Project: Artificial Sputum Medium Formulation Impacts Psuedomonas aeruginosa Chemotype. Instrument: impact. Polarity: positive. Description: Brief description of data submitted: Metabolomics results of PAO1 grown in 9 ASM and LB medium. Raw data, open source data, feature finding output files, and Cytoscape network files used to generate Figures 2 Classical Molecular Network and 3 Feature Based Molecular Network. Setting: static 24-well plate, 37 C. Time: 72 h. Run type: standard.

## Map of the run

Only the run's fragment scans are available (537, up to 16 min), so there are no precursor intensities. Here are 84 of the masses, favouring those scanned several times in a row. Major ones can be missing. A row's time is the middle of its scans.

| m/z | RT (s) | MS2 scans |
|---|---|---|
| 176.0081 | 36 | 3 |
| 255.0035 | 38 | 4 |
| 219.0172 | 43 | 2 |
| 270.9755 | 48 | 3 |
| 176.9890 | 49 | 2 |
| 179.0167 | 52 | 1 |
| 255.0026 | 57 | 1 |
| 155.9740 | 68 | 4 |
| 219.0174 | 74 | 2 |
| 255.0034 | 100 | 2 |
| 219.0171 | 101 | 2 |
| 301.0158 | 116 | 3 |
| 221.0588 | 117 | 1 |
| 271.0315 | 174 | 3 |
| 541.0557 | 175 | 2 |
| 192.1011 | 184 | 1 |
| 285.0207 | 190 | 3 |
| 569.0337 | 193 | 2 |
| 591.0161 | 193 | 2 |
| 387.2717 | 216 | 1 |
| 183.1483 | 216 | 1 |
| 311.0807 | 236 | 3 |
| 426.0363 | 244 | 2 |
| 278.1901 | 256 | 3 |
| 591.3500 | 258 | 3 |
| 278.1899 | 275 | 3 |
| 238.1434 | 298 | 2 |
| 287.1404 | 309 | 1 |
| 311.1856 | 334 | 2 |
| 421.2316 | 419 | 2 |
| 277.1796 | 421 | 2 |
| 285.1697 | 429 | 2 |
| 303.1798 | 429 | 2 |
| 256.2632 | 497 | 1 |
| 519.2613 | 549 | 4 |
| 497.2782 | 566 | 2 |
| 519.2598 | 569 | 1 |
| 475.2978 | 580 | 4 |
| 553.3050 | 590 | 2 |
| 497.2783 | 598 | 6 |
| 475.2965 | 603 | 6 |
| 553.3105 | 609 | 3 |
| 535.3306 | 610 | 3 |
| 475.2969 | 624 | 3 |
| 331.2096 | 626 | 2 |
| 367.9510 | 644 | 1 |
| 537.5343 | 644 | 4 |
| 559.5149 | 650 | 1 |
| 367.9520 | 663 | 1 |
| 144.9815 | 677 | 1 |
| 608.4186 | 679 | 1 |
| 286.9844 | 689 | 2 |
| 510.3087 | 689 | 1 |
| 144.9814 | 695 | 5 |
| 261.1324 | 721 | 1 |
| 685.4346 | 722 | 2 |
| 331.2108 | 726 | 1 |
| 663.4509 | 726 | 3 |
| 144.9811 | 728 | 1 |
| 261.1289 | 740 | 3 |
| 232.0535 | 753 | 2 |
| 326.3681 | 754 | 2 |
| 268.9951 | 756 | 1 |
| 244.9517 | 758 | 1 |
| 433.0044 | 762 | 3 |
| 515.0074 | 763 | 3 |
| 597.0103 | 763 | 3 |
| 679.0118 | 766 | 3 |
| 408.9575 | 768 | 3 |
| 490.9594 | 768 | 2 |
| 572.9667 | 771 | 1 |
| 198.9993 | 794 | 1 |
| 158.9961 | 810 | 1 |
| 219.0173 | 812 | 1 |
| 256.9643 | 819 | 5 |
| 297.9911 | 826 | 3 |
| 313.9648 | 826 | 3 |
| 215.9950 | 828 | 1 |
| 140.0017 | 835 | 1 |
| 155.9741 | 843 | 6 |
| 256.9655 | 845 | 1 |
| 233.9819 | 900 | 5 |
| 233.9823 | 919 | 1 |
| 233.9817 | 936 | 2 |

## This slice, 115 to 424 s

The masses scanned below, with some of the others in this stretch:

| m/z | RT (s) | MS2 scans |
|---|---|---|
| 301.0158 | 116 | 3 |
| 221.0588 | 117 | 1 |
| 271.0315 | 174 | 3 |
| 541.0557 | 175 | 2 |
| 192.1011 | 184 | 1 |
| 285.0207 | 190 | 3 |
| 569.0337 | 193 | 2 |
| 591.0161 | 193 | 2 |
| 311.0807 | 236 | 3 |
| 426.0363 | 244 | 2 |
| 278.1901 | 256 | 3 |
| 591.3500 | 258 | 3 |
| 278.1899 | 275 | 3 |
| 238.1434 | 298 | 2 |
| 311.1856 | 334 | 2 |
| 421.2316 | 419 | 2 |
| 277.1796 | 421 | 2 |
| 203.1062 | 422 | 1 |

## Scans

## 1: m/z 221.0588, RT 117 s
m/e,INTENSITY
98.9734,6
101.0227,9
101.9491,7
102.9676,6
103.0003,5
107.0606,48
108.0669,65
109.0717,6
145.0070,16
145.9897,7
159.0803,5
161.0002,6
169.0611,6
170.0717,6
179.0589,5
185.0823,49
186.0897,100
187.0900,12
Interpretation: Ion C10H10ClN4+, likely [M+H]+ of C10H9ClN4; structure open. Estimated probability 0.93.
Possible structures for C10H9ClN4 [M+H]+ (probability): 0.29 4-N-(6-chloropyridazin-3-yl)benzene-1,4-diamine, Nc1ccc(Nc2ccc(Cl)nn2)cc1; 0.04 4-N-(5-chloropyrimidin-2-yl)benzene-1,4-diamine, Nc1ccc(Nc2ncc(Cl)cn2)cc1; 0.03 Nc1ccc(Nc2nccc(Cl)n2)cc1 (in silico); 0.64 not listed
Peak formulas, by exact mass: 185.0823 C10H9N4+ (HCl lost); 170.0717 C10H8N3+ (H2ClN lost); 107.0606 C6H7N2+; 98.9734 C3ClN2+

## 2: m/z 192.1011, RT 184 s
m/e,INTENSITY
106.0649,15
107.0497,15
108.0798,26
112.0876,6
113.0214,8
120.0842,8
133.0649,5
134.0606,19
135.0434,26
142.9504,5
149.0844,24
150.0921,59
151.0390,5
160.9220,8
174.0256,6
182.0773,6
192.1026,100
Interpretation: Composition C11H14NO2+; not identified further. Estimated probability 1.00. Class: Pyridines and derivatives.
Peak formulas, by exact mass: 192.1026 C11H14NO2+ (precursor); 150.0921 C9H12NO+ (C2H2O lost); 135.0434 C8H7O2+ (C3H7N lost); 134.0606 C8H8NO+ (C3H6O lost); 133.0649 C9H9O+ (C2H5NO lost); 108.0798 C7H10N+ (C4H4O2 lost); 107.0497 C7H7O+ (C4H7NO lost); 106.0649 C7H8N+ (C4H6O2 lost)

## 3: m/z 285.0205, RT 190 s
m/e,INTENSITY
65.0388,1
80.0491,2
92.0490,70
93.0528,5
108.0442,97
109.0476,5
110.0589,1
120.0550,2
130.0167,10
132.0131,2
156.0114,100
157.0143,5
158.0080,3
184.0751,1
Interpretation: Putatively Sulfachloropyridazine (C10H9ClN4O2S, [M+H]+): Nc1ccc(S(=O)(=O)Nc2ccc(Cl)nn2)cc1. (Benzenoids / Benzene and substituted derivatives).
Peak formulas, by exact mass: 156.0114 C6H6NO2S+; 130.0167 C4H5ClN3+; 120.0550 C6H6N3+; 110.0589 C6H8NO+; 108.0442 C6H6NO+; 92.0490 C6H6N+; 80.0491 C5H6N+; 65.0388 C5H5+

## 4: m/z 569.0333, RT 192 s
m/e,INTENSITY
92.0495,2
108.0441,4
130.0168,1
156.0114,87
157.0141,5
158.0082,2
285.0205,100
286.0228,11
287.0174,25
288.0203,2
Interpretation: Appears at about the same time as scan 3, and the two masses fit one molecule, C10H9ClN4O2S, as [M+H]+ there and [2M+H]+ here. So this ion is probably C20H19Cl2N8O4S2+.

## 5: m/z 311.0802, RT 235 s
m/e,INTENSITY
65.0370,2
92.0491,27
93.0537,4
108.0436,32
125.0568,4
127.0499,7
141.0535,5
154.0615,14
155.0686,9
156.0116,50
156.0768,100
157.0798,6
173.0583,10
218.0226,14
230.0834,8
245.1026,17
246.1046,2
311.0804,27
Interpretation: Putatively Sulfadimethoxine (C12H14N4O4S, [M+H]+): COc1cc(NS(=O)(=O)c2ccc(N)cc2)nc(OC)n1 Alternative with the same formula: Sulfadoxine (COc1ncnc(NS(=O)(=O)c2ccc(N)cc2)c1OC). (Benzene and substituted derivatives).
Peak formulas, by exact mass: 311.0804 C12H15N4O4S+ (precursor); 245.1026 C12H13N4O2+ (H2O2S lost); 218.0226 C6H8N3O4S+ (C6H7N lost); 156.0768 C6H10N3O2+; 156.0116 C6H6NO2S+; 154.0615 C6H8N3O2+; 141.0535 C7H9O3+; 127.0499 C5H7N2O2+; 108.0436 C6H6NO+; 92.0491 C6H6N+

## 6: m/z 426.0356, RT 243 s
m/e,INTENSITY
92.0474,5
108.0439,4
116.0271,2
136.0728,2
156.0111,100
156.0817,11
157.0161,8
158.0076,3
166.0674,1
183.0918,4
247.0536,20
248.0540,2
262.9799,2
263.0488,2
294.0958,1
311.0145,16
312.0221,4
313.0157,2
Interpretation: Ion C15H16N5O4S3+, likely [M+H]+ of C15H15N5O4S3; structure open. Estimated probability 0.94. Class: Benzene and substituted derivatives.
Possible structures for C15H15N5O4S3 [M+H]+ (probability): 0.22 Cc1nnc(NS(=O)(=O)c2ccc(NS(=O)(=O)c3ccc(N)cc3)cc2)s1 (in silico); 0.78 not listed
Peak formulas, by exact mass: 311.0145 C12H11N2O4S2+; 247.0536 C12H11N2O2S+; 156.0817 C11H10N+; 156.0111 C6H6NO2S+; 108.0439 C6H6NO+

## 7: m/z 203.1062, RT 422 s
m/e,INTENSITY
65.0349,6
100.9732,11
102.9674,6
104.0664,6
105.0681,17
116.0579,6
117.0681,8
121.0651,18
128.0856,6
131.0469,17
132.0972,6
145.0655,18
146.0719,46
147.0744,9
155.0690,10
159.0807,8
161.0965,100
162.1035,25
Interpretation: Ion C13H15O2+, likely [M+H]+ of C13H14O2; structure open. Estimated probability 0.91.
Peak formulas, by exact mass: 161.0965 C11H13O+ (C2H2O lost); 159.0807 C11H11O+ (C2H4O lost); 145.0655 C10H9O+ (C3H6O lost); 121.0651 C8H9O+ (C5H6O lost)

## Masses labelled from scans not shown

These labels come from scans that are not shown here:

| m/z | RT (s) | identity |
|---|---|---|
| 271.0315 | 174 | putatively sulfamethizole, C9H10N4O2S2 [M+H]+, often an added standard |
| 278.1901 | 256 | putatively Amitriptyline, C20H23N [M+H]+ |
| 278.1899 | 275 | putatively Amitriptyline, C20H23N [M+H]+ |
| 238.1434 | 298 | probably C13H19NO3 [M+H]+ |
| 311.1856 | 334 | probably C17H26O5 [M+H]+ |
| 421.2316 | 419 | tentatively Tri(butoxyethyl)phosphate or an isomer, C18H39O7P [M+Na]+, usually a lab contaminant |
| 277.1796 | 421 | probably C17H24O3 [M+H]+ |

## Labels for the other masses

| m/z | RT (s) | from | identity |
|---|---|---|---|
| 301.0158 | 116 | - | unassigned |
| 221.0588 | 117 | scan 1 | probably C10H9ClN4 [M+H]+ |
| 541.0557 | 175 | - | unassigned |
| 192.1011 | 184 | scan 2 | C11H14NO2+ |
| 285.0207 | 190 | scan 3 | putatively Sulfachloropyridazine, C10H9ClN4O2S [M+H]+, often an added standard |
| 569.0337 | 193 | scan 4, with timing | probably [2M+H]+ of the molecule that gives 285.0207 (putatively Sulfachloropyridazine), often an added standard |
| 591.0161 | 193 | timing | probably [2M+Na]+ of the molecule that gives 285.0207 (putatively Sulfachloropyridazine), often an added standard |
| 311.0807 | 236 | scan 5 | putatively Sulfadimethoxine or an isomer, C12H14N4O4S [M+H]+, often an added standard |
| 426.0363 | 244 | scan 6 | probably C15H15N5O4S3 [M+H]+ |
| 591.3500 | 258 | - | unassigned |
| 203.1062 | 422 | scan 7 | probably C13H14O2 [M+H]+ |

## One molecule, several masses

- At 190 s, 3 masses probably come from one molecule, putatively Sulfachloropyridazine (C10H9ClN4O2S), often an added standard: 285.0207 [M+H]+, 569.0337 [2M+H]+ and 591.0161 [2M+Na]+.